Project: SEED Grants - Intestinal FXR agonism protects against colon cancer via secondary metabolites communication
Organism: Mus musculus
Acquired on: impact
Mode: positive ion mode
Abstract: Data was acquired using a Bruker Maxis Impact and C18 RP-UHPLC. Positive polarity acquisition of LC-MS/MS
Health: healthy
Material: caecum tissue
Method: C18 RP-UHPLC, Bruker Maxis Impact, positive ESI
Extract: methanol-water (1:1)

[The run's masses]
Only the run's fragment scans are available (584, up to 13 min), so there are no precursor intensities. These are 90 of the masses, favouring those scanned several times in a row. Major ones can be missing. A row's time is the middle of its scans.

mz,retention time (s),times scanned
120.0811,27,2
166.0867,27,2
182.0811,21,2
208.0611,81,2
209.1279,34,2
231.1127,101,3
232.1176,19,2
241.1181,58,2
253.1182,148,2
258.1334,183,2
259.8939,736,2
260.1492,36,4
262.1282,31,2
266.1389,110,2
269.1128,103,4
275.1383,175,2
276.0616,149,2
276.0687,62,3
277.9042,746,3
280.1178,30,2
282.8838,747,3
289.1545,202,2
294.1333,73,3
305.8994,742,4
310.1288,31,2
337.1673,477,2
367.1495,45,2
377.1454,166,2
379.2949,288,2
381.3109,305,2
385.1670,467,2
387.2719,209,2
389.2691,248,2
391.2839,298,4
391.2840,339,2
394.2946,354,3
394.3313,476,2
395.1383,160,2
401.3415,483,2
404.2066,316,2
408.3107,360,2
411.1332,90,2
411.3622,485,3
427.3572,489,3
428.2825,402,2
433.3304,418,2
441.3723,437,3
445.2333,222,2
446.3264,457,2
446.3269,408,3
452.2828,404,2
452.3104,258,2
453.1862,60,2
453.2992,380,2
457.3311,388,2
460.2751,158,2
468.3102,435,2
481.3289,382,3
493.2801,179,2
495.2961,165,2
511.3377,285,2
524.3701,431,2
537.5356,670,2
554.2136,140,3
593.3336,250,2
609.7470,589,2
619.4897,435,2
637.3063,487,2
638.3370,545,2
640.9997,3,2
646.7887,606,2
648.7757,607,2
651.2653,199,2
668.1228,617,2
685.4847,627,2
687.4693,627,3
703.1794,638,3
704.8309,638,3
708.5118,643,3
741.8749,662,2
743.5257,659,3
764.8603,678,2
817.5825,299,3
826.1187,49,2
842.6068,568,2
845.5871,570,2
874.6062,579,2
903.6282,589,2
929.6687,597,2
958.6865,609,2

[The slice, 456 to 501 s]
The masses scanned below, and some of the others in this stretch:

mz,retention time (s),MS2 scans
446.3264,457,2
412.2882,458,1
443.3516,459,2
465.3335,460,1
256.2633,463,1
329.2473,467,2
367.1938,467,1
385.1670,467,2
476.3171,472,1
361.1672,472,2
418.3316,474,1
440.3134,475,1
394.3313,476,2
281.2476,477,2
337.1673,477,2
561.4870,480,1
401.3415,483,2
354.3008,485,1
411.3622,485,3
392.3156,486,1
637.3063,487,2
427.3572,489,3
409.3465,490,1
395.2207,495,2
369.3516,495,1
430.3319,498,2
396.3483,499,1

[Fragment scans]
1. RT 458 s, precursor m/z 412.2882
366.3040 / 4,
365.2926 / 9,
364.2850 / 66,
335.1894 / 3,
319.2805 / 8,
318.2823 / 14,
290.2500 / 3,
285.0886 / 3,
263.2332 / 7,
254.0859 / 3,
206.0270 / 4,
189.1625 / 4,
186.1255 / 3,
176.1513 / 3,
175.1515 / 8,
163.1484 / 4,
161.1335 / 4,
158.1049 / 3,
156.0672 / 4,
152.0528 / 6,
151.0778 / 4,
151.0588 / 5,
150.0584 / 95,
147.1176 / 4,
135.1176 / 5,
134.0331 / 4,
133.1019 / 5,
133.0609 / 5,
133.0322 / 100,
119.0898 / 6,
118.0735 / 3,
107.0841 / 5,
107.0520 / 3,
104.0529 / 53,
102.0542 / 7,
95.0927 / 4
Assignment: A weak lead: FA 18:2 amide of methionine, C23H41NO3S, [M+H]+. Estimated probability 0.59.
Peak assignments:
364.2850 = C22H38NO3+ loss of CH4S
175.1515 = C10H23S+
163.1484 = C12H19+
152.0528 = C8H10NS+
150.0584 = C5H12NO2S+
135.1176 = C10H15+
133.1019 = C10H13+
133.0322 = C5H9O2S+
119.0898 = C6H15S+
104.0529 = C4H10NS+
102.0542 = C4H8NO2+

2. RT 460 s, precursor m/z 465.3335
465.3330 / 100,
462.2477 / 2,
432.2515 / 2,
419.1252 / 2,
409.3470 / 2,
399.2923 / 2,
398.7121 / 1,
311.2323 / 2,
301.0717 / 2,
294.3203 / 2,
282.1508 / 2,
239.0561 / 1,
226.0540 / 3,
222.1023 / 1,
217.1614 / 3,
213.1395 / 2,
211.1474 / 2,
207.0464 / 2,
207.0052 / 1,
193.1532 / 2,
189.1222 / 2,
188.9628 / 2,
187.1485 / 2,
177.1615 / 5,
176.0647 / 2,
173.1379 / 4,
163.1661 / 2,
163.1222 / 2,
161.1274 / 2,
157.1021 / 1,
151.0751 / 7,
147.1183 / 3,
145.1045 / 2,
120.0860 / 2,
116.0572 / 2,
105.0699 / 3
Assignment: Tentative composition C29H46NaO3+.

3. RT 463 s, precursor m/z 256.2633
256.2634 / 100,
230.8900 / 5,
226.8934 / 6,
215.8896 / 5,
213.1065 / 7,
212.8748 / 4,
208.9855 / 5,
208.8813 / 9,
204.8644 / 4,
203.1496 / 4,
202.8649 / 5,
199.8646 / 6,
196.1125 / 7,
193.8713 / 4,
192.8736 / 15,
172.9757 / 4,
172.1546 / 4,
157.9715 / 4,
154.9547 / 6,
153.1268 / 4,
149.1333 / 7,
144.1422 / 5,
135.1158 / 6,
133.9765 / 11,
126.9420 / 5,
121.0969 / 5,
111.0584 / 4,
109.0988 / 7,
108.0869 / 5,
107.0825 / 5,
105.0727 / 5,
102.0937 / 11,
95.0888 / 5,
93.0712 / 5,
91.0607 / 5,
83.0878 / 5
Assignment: Tentative composition C16H34NO+.

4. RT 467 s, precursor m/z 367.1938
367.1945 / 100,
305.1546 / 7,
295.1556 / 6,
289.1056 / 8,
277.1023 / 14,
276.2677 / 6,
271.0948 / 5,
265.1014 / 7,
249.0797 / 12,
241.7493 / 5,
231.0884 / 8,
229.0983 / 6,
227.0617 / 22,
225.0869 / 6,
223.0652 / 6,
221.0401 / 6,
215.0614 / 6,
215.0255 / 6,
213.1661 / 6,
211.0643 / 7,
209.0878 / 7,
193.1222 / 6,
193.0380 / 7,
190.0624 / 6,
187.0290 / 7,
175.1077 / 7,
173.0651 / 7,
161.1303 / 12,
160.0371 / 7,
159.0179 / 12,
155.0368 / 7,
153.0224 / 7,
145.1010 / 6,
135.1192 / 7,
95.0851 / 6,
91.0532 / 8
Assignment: Small ions: 145.1010 C11H13+, 95.0851 C7H11+.

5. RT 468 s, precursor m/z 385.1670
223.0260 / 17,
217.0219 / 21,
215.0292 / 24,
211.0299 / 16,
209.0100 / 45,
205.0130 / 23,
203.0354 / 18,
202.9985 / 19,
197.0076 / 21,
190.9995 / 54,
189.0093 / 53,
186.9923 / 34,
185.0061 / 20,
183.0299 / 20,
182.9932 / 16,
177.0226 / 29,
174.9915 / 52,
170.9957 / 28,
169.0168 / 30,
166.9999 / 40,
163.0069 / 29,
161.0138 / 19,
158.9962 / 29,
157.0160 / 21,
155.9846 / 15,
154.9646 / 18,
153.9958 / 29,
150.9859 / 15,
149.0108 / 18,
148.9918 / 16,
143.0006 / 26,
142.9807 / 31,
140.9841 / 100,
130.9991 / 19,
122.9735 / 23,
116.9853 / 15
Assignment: Likely metal adduct ion. Estimated probability 0.65.

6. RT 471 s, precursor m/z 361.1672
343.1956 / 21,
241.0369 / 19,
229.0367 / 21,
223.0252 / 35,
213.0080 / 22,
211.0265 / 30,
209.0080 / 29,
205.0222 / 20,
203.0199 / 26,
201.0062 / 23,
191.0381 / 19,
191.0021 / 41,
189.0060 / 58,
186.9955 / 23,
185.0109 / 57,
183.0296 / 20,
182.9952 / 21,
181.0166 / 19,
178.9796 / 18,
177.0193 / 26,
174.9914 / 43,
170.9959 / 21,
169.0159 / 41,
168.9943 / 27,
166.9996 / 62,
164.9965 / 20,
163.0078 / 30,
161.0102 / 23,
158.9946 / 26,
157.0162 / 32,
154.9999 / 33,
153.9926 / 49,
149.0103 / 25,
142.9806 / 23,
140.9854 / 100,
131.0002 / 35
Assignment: Likely metal adduct ion. Estimated probability 0.82.

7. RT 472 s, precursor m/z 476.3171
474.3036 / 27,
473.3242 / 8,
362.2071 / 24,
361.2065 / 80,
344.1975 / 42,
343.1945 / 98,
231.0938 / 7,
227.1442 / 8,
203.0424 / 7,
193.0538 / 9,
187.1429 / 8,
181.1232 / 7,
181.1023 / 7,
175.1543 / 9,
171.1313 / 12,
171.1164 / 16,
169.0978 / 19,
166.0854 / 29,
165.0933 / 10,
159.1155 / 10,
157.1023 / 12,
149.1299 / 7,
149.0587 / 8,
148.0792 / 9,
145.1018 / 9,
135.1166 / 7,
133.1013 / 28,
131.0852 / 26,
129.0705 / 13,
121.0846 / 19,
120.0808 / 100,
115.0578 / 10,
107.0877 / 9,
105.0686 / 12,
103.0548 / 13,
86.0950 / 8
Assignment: Probably FA 22:6 amide of phenylalanine, C31H41NO3, as [M+H]+. This scan alone may not settle the call. Estimated probability 0.71.
Peak assignments:
343.1945 = C24H25NO+•
181.1232 = C11H17O2+
171.1164 = C13H15+
166.0854 = C9H12NO2+
145.1018 = C11H13+
135.1166 = C10H15+
133.1013 = C10H13+
131.0852 = C10H11+
129.0705 = C10H9+
120.0808 = C8H10N+
103.0548 = C8H7+

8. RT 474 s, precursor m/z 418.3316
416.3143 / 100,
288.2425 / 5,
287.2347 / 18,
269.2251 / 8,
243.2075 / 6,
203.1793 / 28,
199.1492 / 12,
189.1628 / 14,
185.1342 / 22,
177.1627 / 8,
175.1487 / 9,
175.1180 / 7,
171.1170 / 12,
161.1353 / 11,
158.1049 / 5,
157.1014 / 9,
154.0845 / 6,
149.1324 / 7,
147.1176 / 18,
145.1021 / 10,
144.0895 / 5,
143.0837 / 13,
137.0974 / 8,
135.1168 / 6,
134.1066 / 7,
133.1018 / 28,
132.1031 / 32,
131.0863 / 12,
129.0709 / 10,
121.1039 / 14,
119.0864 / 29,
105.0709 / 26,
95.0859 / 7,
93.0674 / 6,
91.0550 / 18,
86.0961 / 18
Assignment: Tentative composition C26H44NO3+. This scan alone may not settle the call.

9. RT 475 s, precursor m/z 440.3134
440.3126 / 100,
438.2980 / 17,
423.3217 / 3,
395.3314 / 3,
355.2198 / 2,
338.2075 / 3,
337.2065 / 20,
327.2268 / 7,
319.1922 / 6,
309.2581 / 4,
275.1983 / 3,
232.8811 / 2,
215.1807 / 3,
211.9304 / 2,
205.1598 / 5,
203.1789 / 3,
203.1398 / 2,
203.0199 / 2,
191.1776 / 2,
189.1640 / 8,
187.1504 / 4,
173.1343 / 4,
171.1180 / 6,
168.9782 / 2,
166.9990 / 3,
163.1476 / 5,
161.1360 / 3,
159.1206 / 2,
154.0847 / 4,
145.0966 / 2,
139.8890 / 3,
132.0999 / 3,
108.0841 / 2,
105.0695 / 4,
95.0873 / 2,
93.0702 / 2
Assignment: Tentative composition C26H43NNaO3+. Another ion of the same compound would help confirm this.

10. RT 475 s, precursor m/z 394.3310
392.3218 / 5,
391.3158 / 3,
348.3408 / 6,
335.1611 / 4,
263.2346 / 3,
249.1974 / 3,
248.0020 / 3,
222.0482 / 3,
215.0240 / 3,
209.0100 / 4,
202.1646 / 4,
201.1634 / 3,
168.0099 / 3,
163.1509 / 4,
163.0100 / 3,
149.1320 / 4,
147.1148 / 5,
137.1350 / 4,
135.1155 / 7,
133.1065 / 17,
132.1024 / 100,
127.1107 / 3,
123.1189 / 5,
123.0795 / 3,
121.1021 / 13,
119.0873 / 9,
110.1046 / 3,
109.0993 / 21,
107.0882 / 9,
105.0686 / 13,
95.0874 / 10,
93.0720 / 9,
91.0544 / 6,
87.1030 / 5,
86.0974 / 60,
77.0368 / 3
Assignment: Probably FA 18:2 amide of leucine, C24H43NO3, as [M+H]+. This scan alone may not settle the call. Estimated probability 0.71.
Peak assignments:
149.1320 = C11H17+
132.1024 = C6H14NO2+
121.1021 = C9H13+
91.0544 = C7H7+
86.0974 = C5H12N+

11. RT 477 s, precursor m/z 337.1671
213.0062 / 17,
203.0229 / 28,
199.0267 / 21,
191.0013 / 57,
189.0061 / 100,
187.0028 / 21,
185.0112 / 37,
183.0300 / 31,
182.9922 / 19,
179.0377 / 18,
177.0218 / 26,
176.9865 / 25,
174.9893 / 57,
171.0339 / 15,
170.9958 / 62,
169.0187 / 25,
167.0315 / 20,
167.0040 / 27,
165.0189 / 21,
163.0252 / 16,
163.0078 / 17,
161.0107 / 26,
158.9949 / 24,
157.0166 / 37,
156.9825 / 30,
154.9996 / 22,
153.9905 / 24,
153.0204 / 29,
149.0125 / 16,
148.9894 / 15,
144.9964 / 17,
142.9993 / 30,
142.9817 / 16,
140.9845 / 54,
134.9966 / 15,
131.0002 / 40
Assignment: Likely metal adduct ion. Estimated probability 0.71.

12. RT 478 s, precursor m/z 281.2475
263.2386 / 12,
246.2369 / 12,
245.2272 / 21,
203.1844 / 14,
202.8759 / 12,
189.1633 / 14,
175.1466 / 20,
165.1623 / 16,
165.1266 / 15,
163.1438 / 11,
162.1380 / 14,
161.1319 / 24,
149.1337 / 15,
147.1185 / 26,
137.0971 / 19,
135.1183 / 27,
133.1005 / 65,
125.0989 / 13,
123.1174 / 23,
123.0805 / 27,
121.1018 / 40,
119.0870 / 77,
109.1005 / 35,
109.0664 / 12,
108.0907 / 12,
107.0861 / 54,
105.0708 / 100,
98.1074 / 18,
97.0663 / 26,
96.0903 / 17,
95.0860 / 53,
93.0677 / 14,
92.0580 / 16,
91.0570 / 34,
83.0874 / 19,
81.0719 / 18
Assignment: Composition C18H33O2+; not identified further. This scan alone may not settle the call.

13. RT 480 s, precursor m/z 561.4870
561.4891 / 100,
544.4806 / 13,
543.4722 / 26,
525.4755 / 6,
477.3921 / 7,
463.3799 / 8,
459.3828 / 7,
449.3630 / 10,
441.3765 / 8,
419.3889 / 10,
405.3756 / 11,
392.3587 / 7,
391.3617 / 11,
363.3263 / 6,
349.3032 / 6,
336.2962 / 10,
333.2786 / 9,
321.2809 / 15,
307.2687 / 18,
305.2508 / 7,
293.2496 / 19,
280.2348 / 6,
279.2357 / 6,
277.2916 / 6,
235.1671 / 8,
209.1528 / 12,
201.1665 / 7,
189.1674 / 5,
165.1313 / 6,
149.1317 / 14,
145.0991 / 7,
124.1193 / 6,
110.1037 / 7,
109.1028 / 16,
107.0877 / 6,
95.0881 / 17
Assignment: Tentative composition C36H65O4+.

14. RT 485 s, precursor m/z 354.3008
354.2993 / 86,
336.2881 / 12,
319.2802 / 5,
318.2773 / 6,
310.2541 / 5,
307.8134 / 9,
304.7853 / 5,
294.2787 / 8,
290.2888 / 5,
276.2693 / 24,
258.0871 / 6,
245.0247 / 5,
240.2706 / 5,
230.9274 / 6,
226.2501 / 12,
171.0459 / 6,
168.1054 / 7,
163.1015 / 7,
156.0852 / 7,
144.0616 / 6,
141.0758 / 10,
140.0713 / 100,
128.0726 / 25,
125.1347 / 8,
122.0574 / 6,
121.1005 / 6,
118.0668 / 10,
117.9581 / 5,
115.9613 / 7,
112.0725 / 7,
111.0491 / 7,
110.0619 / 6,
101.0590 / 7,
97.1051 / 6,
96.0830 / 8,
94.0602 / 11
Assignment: Tentative composition C21H40NO3+. Estimated probability 0.82.
Peak assignments:
354.2993 = C21H40NO3+ (precursor)
294.2787 = C19H36NO+ loss of C2H4O2
276.2693 = C19H34N+ loss of C2H6O3
140.0713 = C7H10NO2+
121.1005 = C9H13+
101.0590 = C5H9O2+

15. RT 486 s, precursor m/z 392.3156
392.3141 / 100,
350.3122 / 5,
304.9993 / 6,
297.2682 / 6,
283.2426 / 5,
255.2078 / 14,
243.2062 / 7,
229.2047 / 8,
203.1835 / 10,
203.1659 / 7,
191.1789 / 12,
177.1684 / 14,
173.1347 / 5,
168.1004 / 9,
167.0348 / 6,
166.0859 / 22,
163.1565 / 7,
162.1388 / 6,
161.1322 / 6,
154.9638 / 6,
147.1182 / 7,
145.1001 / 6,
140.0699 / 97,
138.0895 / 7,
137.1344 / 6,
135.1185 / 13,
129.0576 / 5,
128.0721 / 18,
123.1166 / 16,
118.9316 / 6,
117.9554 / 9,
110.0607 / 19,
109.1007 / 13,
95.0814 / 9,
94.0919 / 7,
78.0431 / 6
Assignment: Tentative composition C24H42NO3+. Estimated probability 0.88.
Peak assignments:
392.3141 = C24H42NO3+ (precursor)
283.2426 = C21H31+
191.1789 = C14H23+
166.0859 = C9H12NO2+
161.1322 = C12H17+
140.0699 = C7H10NO2+
123.1166 = C9H15+
110.0607 = C6H8NO+
109.1007 = C8H13+

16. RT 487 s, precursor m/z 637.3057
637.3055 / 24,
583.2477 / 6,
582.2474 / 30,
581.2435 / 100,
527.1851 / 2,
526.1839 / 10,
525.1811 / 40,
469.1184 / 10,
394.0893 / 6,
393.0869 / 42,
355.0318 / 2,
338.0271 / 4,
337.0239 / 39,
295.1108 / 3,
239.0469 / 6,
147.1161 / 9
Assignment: Tentative composition C33H51O8P2+. Estimated probability 0.58.
Peak assignments:
637.3055 = C33H51O8P2+ (precursor)
581.2435 = C29H43O8P2+ loss of C4H8
525.1811 = C25H35O8P2+
469.1184 = C21H27O8P2+
393.0869 = C15H23O8P2+
337.0239 = C11H15O8P2+
239.0469 = C11H12O4P+
147.1161 = C11H15+
Chance of each structure for C33H50O8P2 [M+H]+:
CC(C)(C)c1ccc(OP2(=O)OCC3(CO2)COP(=O)(Oc2ccc(C(C)(C)C)cc2C(C)(C)C)OC3)c(C(C)(C)C)c1: 47%
not listed: 53%

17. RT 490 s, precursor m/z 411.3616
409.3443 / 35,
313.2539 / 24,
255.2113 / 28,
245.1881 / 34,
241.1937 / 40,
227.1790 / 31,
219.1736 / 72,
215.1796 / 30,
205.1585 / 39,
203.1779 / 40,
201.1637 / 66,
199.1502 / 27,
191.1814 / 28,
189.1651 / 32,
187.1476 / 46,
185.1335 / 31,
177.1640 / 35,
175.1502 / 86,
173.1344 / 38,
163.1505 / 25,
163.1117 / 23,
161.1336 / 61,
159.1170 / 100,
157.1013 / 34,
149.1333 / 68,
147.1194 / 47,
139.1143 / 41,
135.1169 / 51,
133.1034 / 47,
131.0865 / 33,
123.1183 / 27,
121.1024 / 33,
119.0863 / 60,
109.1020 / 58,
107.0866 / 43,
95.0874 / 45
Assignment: Composition C29H47O+; not identified further.

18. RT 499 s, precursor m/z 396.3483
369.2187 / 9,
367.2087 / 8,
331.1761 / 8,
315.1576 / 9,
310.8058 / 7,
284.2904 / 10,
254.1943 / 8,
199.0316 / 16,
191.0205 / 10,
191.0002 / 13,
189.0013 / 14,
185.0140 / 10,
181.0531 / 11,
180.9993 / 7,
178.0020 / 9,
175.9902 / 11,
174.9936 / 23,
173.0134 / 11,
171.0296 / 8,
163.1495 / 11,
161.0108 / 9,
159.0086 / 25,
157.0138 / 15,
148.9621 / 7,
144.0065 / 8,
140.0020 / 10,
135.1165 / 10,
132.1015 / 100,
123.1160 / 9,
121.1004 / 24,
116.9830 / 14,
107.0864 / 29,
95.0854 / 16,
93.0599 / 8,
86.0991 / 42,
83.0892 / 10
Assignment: A weak lead: FA 18:1 amide of leucine, C24H45NO3, [M+H]+.

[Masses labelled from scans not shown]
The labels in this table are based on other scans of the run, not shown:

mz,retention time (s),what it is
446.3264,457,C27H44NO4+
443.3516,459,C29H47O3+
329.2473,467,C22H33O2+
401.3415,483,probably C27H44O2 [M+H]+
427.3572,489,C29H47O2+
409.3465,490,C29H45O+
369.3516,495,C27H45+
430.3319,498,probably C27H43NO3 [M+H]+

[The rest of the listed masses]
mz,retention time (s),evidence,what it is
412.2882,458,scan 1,"tentatively FA 18:2 amide of methionine, C23H41NO3S [M+H]+"
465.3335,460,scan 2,tentatively C29H46NaO3+
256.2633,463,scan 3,tentatively C16H34NO+
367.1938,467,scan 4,no label
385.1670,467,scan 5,probably a metal adduct ion
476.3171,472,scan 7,"likely FA 22:6 amide of phenylalanine, C31H41NO3 [M+H]+"
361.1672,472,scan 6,probably a metal adduct ion
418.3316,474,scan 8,tentatively C26H44NO3+
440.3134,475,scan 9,tentatively C26H43NNaO3+
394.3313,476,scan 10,"likely FA 18:2 amide of leucine, C24H43NO3 [M+H]+"
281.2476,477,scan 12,probably C18H33O2+
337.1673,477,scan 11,probably a metal adduct ion
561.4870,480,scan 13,tentatively C36H65O4+
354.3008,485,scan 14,tentatively C21H40NO3+
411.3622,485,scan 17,probably C29H47O+
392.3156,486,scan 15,tentatively C24H42NO3+
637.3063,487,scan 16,tentatively C33H51O8P2+
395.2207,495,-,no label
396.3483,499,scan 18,"tentatively FA 18:1 amide of leucine, C24H45NO3 [M+H]+"